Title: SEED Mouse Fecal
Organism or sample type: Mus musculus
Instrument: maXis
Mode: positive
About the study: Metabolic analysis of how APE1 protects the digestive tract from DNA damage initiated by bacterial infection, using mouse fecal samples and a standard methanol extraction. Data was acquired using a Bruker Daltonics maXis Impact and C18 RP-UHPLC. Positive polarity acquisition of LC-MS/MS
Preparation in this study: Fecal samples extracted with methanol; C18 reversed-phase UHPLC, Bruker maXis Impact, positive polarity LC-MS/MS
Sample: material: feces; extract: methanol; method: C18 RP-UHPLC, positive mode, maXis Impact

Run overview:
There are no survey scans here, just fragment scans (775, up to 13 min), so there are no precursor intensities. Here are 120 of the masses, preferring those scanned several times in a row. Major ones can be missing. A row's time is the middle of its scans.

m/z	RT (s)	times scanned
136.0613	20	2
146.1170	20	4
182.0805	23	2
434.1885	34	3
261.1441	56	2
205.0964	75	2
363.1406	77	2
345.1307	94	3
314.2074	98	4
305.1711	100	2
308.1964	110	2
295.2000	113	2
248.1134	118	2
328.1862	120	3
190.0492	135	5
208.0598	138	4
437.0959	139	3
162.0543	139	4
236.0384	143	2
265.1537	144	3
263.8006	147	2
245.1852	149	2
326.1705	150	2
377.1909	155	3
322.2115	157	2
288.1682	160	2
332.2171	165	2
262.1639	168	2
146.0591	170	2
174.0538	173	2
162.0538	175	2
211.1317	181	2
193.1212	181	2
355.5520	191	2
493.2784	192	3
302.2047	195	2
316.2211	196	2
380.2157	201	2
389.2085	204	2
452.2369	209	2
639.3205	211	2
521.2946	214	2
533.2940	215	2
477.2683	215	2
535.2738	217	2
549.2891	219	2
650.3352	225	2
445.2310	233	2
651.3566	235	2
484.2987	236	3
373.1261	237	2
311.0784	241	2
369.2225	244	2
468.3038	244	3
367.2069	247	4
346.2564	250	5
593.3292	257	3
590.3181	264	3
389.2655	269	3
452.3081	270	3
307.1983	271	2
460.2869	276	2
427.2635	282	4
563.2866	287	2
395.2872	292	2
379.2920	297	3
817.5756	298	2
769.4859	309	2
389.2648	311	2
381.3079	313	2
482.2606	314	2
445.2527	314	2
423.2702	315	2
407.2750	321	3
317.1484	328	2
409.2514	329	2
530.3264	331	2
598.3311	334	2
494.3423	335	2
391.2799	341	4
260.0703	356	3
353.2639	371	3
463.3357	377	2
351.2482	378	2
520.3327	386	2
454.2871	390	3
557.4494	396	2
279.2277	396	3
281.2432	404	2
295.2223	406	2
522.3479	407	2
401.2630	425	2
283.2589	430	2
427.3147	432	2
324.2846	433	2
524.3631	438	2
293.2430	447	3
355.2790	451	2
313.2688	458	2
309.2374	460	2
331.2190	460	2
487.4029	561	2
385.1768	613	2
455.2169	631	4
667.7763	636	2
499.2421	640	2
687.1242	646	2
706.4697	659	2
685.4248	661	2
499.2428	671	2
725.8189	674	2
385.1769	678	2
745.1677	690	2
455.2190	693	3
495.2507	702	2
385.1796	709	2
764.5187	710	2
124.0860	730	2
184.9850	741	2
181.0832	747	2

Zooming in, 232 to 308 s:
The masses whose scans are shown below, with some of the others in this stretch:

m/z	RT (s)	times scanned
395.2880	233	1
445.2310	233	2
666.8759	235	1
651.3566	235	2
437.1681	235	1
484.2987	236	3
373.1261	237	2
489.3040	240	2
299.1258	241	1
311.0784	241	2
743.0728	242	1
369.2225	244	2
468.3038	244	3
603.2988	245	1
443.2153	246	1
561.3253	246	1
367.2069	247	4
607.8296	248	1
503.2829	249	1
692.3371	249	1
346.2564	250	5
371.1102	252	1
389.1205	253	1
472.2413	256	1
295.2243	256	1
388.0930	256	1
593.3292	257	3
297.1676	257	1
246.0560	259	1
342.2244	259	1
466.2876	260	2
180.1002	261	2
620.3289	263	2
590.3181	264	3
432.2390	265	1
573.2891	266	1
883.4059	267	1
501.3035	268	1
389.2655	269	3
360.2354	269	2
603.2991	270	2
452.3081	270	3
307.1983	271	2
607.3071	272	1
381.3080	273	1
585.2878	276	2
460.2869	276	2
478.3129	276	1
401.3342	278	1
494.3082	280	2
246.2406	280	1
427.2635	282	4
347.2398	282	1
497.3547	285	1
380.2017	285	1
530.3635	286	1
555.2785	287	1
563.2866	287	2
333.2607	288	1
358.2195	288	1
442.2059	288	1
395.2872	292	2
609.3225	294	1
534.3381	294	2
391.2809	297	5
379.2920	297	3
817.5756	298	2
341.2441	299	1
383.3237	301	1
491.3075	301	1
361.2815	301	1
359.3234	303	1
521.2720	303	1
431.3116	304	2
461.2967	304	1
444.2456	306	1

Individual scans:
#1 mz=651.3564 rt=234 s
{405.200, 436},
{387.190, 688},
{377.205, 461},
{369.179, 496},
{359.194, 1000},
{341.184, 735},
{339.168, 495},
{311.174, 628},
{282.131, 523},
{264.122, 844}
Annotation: Ion C32H51N4O10+, likely [M+H]+ of C32H50N4O10; structure open. Likely class: Carboxylic acids and derivatives.
Ranked candidates for C32H50N4O10 [M+H]+: CC(C)CC(NC(=O)C(Cc1ccccc1)NCC(=O)C(O)C(O)C(O)CO)C(=O)NC(CC(C)C)C(=O)N1CCCC1C(=O)O (in silico) 18%; not listed 82%
Assigned peaks: 264.122 = C14H18NO4+; 311.174 = C19H23N2O2+

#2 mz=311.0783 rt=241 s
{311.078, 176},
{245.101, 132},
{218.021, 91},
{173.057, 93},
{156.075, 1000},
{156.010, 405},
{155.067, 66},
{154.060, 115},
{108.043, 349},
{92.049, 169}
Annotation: The ion is C12H15N4O4S+.
Assigned peaks: 92.049 = C6H6N+; 108.043 = C6H6NO+; 154.060 = C6H8N3O2+; 156.010 = C6H6NO2S+; 156.075 = C6H10N3O2+; 173.057 = C6H9N2O4+; 218.021 = C6H8N3O4S+ (C6H7N lost); 245.101 = C12H13N4O2+ (H2O2S lost); 311.078 = C12H15N4O4S+ (precursor)

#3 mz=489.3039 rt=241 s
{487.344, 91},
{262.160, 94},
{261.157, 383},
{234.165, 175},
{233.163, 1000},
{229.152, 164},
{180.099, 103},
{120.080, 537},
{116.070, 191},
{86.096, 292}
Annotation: Ion C26H41N4O5+, likely [M+H]+ of C26H40N4O5; structure open. Likely class: Polypeptides.
Assigned peaks: 86.096 = C5H12N+; 116.070 = C5H10NO2+; 120.080 = C8H10N+; 229.152 = C11H21N2O3+; 233.163 = C14H21N2O+

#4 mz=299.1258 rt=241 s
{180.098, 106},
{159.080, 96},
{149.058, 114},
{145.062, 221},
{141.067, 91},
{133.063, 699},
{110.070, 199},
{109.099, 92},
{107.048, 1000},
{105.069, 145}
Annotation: Ion C18H19O4+, likely [M+H]+ of C18H18O4; structure open.
Ranked candidates for C18H18O4 [M+H]+: Enterolactone, O=C1OCC(Cc2cccc(O)c2)C1Cc1cccc(O)c1 28%; 3,4-bis[(4-hydroxyphenyl)methyl]oxolan-2-one, O=C1OCC(Cc2ccc(O)cc2)C1Cc1ccc(O)cc1 9%; not listed 63%
Assigned peaks: 105.069 = C8H9+; 107.048 = C7H7O+; 109.099 = C8H13+; 133.063 = C9H9O+; 149.058 = C9H9O2+; 159.080 = C11H11O+

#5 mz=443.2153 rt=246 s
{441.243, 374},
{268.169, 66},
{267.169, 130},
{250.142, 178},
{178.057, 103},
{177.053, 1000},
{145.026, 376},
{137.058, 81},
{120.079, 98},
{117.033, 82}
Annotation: The ion is C24H31N2O6+.
Assigned peaks: 117.033 = C8H5O+; 120.079 = C8H10N+; 137.058 = C8H9O2+; 145.026 = C9H5O2+; 177.053 = C10H9O3+; 250.142 = C14H20NO3+; 267.169 = C14H23N2O3+; 268.169 = C18H22NO+

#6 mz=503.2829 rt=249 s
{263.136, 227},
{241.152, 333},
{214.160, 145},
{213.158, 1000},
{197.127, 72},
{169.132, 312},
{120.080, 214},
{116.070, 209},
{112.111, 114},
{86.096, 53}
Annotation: Ion C26H39N4O6+, likely [M+H]+ of C26H38N4O6; structure open.
Assigned peaks: 86.096 = C5H12N+; 112.111 = C7H14N+; 116.070 = C5H10NO2+; 120.080 = C8H10N+; 169.132 = C9H17N2O+; 197.127 = C10H17N2O2+; 213.158 = C11H21N2O2+

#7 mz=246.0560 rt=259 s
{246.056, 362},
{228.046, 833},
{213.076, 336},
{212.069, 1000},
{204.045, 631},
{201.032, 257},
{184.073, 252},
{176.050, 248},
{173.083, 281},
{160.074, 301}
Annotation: Ion C13H12NO2S+, likely [M+H]+ of C13H11NO2S; structure open.
Assigned peaks: 160.074 = C10H10NO+ (C3H2OS lost); 212.069 = C13H10NO2+ (H2S lost); 228.046 = C13H10NOS+ (H2O lost); 246.056 = C13H12NO2S+ (precursor)

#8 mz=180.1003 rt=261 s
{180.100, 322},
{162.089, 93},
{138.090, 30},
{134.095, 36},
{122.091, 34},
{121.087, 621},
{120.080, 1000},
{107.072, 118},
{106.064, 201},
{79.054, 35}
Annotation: The ion is C10H14NO2+. Possibly formed in the source.
Assigned peaks: 106.064 = C7H8N+ (C3H6O2 lost); 120.080 = C8H10N+ (C2H4O2 lost); 162.089 = C10H12NO+ (H2O lost); 180.100 = C10H14NO2+ (precursor)

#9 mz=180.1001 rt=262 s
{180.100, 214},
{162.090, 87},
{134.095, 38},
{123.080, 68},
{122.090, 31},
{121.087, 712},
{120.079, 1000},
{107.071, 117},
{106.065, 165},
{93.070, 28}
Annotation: Ion C10H14NO2+, likely [M+H]+ of C10H13NO2; structure open.
Assigned peaks: 106.065 = C7H8N+ (C3H6O2 lost); 120.079 = C8H10N+ (C2H4O2 lost); 123.080 = C8H11O+ (C2H3NO lost); 162.090 = C10H12NO+ (H2O lost); 180.100 = C10H14NO2+ (precursor)

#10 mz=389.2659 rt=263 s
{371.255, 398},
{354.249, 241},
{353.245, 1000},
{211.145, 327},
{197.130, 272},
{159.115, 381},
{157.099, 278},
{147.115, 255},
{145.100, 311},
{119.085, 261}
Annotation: [M+H-2H2O]+, C24H40O6, CC(CCC(=O)O)C1CCC2C3C(O)C(O)C4CC(O)CCC4(C)C3CC(O)C12C, 3alpha,6beta,7beta,12alpha-Tetrahydroxy-5beta-cholan-24-oic Acid [level 2].
Assigned peaks: 119.085 = C9H11+; 145.100 = C11H13+; 147.115 = C11H15+; 157.099 = C12H13+; 159.115 = C12H15+; 197.130 = C15H17+; 211.145 = C16H19+; 353.245 = C24H33O2+ (2 H2O lost); 371.255 = C24H35O3+ (H2O lost)

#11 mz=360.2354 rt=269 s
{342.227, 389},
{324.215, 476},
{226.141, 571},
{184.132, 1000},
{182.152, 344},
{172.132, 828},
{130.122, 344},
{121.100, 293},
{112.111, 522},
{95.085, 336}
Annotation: Ion formula probably C18H34NO6+.
Assigned peaks: 95.085 = C7H11+; 112.111 = C7H14N+; 121.100 = C9H13+; 130.122 = C7H16NO+; 172.132 = C9H18NO2+; 182.152 = C11H20NO+; 184.132 = C10H18NO2+; 226.141 = C12H20NO3+; 324.215 = C18H30NO4+ (2 H2O lost); 342.227 = C18H32NO5+ (H2O lost)

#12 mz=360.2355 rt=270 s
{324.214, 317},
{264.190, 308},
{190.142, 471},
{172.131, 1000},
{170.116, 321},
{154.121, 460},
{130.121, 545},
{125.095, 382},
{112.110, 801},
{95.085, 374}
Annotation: Ion C18H34NO6+, likely [M+H]+ of C18H33NO6; structure open.
Assigned peaks: 95.085 = C7H11+; 112.110 = C7H14N+; 125.095 = C8H13O+; 130.121 = C7H16NO+; 154.121 = C9H16NO+; 170.116 = C9H16NO2+; 172.131 = C9H18NO2+; 190.142 = C9H20NO3+; 324.214 = C18H30NO4+ (2 H2O lost)

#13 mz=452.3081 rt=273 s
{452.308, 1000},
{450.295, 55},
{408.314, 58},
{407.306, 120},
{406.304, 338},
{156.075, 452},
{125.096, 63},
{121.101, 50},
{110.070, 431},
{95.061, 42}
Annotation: Ion C24H42N3O5+, likely [M+H]+ of C24H41N3O5; structure open.
Ranked candidates for C24H41N3O5 [M+H]+: O=C(O)CCCCCCCCCCCCCCCCC(=O)NC(Cc1cnc[nH]1)C(=O)O (in silico) 12%; O=C(CCCCCCCC1OC1CCCCCCCCO)NC(Cc1cnc[nH]1)C(=O)O (in silico) 4%; not listed 84%
Assigned peaks: 95.061 = C5H7N2+; 110.070 = C5H8N3+; 121.101 = C9H13+; 125.096 = C8H13O+; 156.075 = C6H10N3O2+; 406.304 = C23H40N3O3+ (CH2O2 lost); 452.308 = C24H42N3O5+ (precursor)

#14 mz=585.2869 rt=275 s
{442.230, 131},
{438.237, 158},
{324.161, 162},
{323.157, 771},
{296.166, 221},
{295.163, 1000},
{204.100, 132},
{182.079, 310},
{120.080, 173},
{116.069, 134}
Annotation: Ion C30H41N4O8+, likely [M+H]+ of C30H40N4O8; structure open.
Assigned peaks: 120.080 = C8H10N+; 182.079 = C9H12NO3+; 204.100 = C12H14NO2+; 438.237 = C25H32N3O4+; 442.230 = C24H32N3O5+

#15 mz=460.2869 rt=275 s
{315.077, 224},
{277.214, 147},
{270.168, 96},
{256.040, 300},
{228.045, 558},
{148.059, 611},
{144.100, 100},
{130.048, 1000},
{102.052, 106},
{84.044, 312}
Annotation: Ion C23H42NO8+, likely [M+H]+ of C23H41NO8; structure open. This scan alone may not settle the call.
Assigned peaks: 84.044 = C4H6NO+; 130.048 = C5H8NO3+; 144.100 = C7H14NO2+; 148.059 = C5H10NO4+; 270.168 = C14H24NO4+; 277.214 = C18H29O2+

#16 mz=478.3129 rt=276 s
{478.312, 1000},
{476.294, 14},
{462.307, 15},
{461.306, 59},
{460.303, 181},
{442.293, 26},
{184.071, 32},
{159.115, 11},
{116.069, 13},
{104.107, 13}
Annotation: Ion C27H44NO6+, likely [M+H]+ of C27H43NO6; structure open.
Ranked candidates for C27H43NO6 [M+H]+: Pingbeimine C, CC1CCC2N(C1)CC1C(C(O)CC3(O)C1CC1C3C(O)C(=O)C3CC(O)CCC31C)C2(C)O 23%; not listed 77%
Assigned peaks: 104.107 = C5H14NO+; 116.069 = C5H10NO2+; 159.115 = C12H15+; 442.293 = C27H40NO4+ (2 H2O lost); 460.303 = C27H42NO5+ (H2O lost); 478.312 = C27H44NO6+ (precursor)

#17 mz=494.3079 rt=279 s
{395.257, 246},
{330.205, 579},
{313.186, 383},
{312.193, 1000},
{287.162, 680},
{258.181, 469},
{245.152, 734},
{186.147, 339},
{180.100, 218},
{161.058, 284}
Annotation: Ion C27H44NO7+, likely [M+H]+ of C27H43NO7; structure open. This scan alone may not settle the call.
Assigned peaks: 161.058 = C10H9O2+; 180.100 = C10H14NO2+; 186.147 = C10H20NO2+; 245.152 = C16H21O2+; 287.162 = C18H23O3+; 330.205 = C20H28NO3+; 395.257 = C26H35O3+

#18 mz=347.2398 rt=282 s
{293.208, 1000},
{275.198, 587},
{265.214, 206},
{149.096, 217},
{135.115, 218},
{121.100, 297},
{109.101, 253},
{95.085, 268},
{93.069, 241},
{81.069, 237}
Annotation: Ion C18H35O6+, likely [M+H]+ of C18H34O6; structure open.
Assigned peaks: 81.069 = C6H9+; 93.069 = C7H9+; 95.085 = C7H11+; 109.101 = C8H13+; 121.100 = C9H13+; 135.115 = C10H15+; 149.096 = C10H13O+; 265.214 = C17H29O2+; 275.198 = C18H27O2+; 293.208 = C18H29O3+ (3 H2O lost)

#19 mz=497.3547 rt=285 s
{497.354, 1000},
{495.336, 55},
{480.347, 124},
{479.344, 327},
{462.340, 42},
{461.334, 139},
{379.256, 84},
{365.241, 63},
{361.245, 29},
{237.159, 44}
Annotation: Ion formula probably C27H49N2O6+.
Assigned peaks: 237.159 = C13H21N2O2+; 365.241 = C20H33N2O4+; 379.256 = C21H35N2O4+; 461.334 = C27H45N2O4+ (2 H2O lost); 479.344 = C27H47N2O5+ (H2O lost); 497.354 = C27H49N2O6+ (precursor)

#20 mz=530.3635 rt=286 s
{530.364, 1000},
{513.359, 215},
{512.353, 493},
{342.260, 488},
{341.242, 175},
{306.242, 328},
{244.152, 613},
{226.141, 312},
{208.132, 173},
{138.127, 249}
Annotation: Ion formula probably C28H52NO8+.
Assigned peaks: 138.127 = C9H16N+; 208.132 = C12H18NO2+; 226.141 = C12H20NO3+; 244.152 = C12H22NO4+; 306.242 = C19H32NO2+; 342.260 = C19H36NO4+; 512.353 = C28H50NO7+ (H2O lost); 530.364 = C28H52NO8+ (precursor)

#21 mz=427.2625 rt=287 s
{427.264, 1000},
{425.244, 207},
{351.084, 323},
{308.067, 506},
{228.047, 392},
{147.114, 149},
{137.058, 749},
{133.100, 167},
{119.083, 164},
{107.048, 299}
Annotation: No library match. No confident formula.

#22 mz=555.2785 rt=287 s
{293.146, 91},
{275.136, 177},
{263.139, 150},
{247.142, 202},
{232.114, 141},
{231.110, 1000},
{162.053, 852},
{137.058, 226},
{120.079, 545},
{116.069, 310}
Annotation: Ion C29H39N4O7+, likely [M+H]+ of C29H38N4O7; structure open.
Ranked candidates for C29H38N4O7 [M+H]+: CC(C)CC(N)C(=O)NC(C(=O)NC(Cc1ccccc1)C(=O)N1CCCC1C(=O)O)C(O)c1ccc(O)cc1 (in silico) 14%; CC(C)CC(NC(=O)C(N)C(O)c1ccc(O)cc1)C(=O)NC(Cc1ccccc1)C(=O)N1CCCC1C(=O)O (in silico) 3%; not listed 83%
Assigned peaks: 116.069 = C5H10NO2+; 120.079 = C8H10N+; 137.058 = C8H9O2+; 162.053 = C9H8NO2+; 263.139 = C14H19N2O3+

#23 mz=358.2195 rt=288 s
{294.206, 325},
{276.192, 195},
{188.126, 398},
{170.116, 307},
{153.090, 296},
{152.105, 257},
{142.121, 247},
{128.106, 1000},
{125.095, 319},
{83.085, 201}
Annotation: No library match. Candidate ion formulas, none certain: C16H33NNaO6+, score 0.13. Mass differences fit CH2O2 + H2O to 294.206. Low-mass fragments fit 83.085 C6H11+.

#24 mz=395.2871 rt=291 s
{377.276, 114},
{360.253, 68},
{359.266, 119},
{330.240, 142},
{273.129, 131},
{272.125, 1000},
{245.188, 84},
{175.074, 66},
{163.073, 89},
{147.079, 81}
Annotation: The ion is C22H39N2O4+. This scan alone may not settle the call. Much of the strong signal is not assigned to this ion.

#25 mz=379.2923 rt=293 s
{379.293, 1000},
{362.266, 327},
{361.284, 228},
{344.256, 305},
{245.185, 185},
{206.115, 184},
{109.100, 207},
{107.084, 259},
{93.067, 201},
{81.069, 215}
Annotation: Ion formula probably C22H39N2O3+.
Assigned peaks: 81.069 = C6H9+; 107.084 = C8H11+; 109.100 = C8H13+; 245.185 = C12H25N2O3+; 344.256 = C22H34NO2+ (H2O + NH3 lost); 361.284 = C22H37N2O2+ (H2O lost); 362.266 = C22H36NO3+ (NH3 lost); 379.293 = C22H39N2O3+ (precursor)

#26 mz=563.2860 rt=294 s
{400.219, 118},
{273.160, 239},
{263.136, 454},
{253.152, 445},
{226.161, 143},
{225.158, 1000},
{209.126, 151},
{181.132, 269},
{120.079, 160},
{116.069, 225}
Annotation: Ion formula probably C28H43N4O6S+.
Assigned peaks: 116.069 = C5H10NO2+; 120.079 = C8H10N+; 181.132 = C10H17N2O+; 225.158 = C12H21N2O2+; 400.219 = C22H30N3O4+

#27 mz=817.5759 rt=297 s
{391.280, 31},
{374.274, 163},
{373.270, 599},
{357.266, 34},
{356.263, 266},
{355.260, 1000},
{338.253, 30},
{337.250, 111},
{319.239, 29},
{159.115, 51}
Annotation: Ion formula probably C48H81O10+.
Assigned peaks: 159.115 = C12H15+; 337.250 = C24H33O+; 355.260 = C24H35O2+; 373.270 = C24H37O3+

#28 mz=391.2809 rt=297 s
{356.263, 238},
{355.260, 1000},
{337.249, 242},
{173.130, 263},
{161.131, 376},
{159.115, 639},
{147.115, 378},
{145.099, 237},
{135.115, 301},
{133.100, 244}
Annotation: Ion C24H39O4+, likely [M+H]+ of C24H38O4; structure open.
Ranked candidates: CC(CCC(=O)O)C1CCC2C3CC(=O)C4CC(O)CCC4(C)C3CCC12C as [M+H]+ 16%; 3beta,7beta-Dihydroxychol-5-en-24-oic Acid, CC(CCC(=O)O)C1CCC2C3C(O)C=C4CC(O)CCC4(C)C3CCC12C as [M+H]+ 6%; Muricholic acid, CC(CCC(=O)O)C1CCC2C3C(O)C(O)C4CC(O)CCC4(C)C3CCC12C as [M+H-H2O]+ 4%; 12alpha-hydroxy-3-oxo-5beta-cholan-24-oate, CC(CCC(=O)O)C1CCC2C3CCC4CC(=O)CCC4(C)C3CC(O)C12C as [M+H]+ 4%; not listed 70%
Assigned peaks: 133.100 = C10H13+; 135.115 = C10H15+; 145.099 = C11H13+; 147.115 = C11H15+; 159.115 = C12H15+; 161.131 = C12H17+; 173.130 = C13H17+; 337.249 = C24H33O+ (3 H2O lost); 355.260 = C24H35O2+ (2 H2O lost)

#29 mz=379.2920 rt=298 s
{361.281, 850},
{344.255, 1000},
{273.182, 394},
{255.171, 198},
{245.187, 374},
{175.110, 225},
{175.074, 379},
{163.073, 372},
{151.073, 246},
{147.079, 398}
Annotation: Ion C22H39N2O3+, likely [M+H]+ of C22H38N2O3; structure open.
Assigned peaks: 147.079 = C10H11O+; 151.073 = C9H11O2+; 163.073 = C10H11O2+; 175.074 = C11H11O2+; 175.110 = C12H15O+; 255.171 = C13H23N2O3+; 344.255 = C22H34NO2+ (H2O + NH3 lost); 361.281 = C22H37N2O2+ (H2O lost)

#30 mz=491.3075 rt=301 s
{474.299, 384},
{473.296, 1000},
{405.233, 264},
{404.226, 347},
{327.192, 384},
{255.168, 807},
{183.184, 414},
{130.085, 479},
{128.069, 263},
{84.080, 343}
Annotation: Ion formula probably C27H43N2O6+. This scan alone may not settle the call.
Assigned peaks: 84.080 = C5H10N+; 128.069 = C6H10NO2+; 130.085 = C6H12NO2+; 183.184 = C11H23N2+; 255.168 = C13H23N2O3+; 405.233 = C22H33N2O5+ (C5H10O lost); 473.296 = C27H41N2O5+ (H2O lost)

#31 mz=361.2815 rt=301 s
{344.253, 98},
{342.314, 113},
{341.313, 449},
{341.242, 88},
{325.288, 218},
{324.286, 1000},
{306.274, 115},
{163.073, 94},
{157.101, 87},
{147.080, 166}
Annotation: The ion is C22H37N2O2+. This scan alone may not settle the call. Much of the strong signal is not assigned to this ion.

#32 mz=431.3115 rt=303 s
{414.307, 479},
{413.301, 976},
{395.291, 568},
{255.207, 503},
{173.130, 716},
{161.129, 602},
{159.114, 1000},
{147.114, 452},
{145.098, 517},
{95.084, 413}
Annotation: The ion is C27H43O4+. This scan alone may not settle the call.
Assigned peaks: 95.084 = C7H11+; 395.291 = C27H39O2+ (2 H2O lost); 413.301 = C27H41O3+ (H2O lost)

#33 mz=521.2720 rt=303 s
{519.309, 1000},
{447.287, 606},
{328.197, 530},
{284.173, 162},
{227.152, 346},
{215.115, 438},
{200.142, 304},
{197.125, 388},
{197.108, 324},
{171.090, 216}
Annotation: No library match. No confident formula.

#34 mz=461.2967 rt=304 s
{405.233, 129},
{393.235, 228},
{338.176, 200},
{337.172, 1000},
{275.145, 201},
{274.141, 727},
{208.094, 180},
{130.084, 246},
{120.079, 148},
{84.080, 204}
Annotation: Ion C26H41N2O5+, likely [M+H]+ of C26H40N2O5; structure open.
Assigned peaks: 84.080 = C5H10N+; 120.079 = C8H10N+; 130.084 = C6H12NO2+; 208.094 = C11H14NO3+; 274.141 = C16H20NO3+; 337.172 = C17H25N2O5+; 393.235 = C21H33N2O5+ (C5H8 lost); 405.233 = C22H33N2O5+ (C4H8 lost)

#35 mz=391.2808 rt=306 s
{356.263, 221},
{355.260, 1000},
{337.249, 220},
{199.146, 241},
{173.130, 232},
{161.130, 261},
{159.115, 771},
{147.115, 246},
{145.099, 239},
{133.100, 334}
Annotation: The ion is C24H39O4+.
Assigned peaks: 133.100 = C10H13+; 145.099 = C11H13+; 147.115 = C11H15+; 159.115 = C12H15+; 161.130 = C12H17+; 173.130 = C13H17+; 199.146 = C15H19+; 337.249 = C24H33O+ (3 H2O lost); 355.260 = C24H35O2+ (2 H2O lost)

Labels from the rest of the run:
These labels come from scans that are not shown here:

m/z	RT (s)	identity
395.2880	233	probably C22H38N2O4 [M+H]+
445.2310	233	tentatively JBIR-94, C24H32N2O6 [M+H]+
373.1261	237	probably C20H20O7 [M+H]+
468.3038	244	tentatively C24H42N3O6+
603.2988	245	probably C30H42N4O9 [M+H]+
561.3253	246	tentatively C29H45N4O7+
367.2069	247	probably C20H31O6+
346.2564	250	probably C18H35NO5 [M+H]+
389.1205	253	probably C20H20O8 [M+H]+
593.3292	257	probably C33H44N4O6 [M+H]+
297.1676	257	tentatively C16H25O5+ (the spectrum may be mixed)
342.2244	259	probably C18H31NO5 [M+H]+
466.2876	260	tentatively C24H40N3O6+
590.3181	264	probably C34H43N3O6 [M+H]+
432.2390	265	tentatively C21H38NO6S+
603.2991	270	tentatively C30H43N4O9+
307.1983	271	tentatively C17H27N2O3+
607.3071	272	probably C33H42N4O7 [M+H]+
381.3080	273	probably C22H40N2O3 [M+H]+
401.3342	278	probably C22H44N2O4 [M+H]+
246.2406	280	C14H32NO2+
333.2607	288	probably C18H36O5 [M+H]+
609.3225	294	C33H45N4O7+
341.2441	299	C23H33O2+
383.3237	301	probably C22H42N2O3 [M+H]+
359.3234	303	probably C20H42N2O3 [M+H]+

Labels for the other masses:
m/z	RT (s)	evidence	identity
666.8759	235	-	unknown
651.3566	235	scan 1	probably C32H50N4O10 [M+H]+
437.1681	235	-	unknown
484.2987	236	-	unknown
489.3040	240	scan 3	probably C26H40N4O5 [M+H]+
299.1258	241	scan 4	probably C18H18O4 [M+H]+
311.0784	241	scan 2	C12H15N4O4S+
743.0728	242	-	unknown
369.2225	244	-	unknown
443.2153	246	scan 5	C24H31N2O6+
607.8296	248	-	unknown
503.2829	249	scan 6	probably C26H38N4O6 [M+H]+
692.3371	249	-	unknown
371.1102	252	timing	probably [M+H-H2O]+ of the molecule that gives 389.1205 (C20H20O8)
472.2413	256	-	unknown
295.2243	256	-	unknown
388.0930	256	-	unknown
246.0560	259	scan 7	probably C13H11NO2S [M+H]+
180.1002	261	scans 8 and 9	probably C10H13NO2 [M+H]+
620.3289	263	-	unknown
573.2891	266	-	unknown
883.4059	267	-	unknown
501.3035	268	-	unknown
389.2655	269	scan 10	putatively 3alpha,6beta,7beta,12alpha-Tetrahydroxy-5beta-cholan-24-oic Acid, C24H40O6 [M+H-2H2O]+
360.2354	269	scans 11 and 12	probably C18H33NO6 [M+H]+
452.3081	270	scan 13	probably C24H41N3O5 [M+H]+
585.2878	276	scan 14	probably C30H40N4O8 [M+H]+
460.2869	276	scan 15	probably C23H41NO8 [M+H]+
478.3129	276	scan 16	probably C27H43NO6 [M+H]+
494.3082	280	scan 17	probably C27H43NO7 [M+H]+
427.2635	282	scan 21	unknown
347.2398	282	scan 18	probably C18H34O6 [M+H]+
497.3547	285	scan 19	tentatively C27H49N2O6+
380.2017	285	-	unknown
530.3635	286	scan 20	tentatively C28H52NO8+
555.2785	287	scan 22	probably C29H38N4O7 [M+H]+
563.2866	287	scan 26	tentatively C28H43N4O6S+
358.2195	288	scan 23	unknown
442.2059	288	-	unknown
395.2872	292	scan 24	probably C22H39N2O4+ (the spectrum may be mixed)
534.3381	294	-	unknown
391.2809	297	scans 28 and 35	probably C24H38O4 [M+H]+
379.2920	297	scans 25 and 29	probably C22H38N2O3 [M+H]+
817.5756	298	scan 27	tentatively C48H81O10+
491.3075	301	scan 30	tentatively C27H43N2O6+
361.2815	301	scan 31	probably C22H37N2O2+ (the spectrum may be mixed)
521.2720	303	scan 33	unknown
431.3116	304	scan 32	probably C27H43O4+
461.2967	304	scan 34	probably C26H40N2O5 [M+H]+
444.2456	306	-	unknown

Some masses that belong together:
- At 253 s, 2 masses probably come from one molecule, C20H20O8: 389.1205 [M+H]+ and 371.1102 [M+H-H2O]+.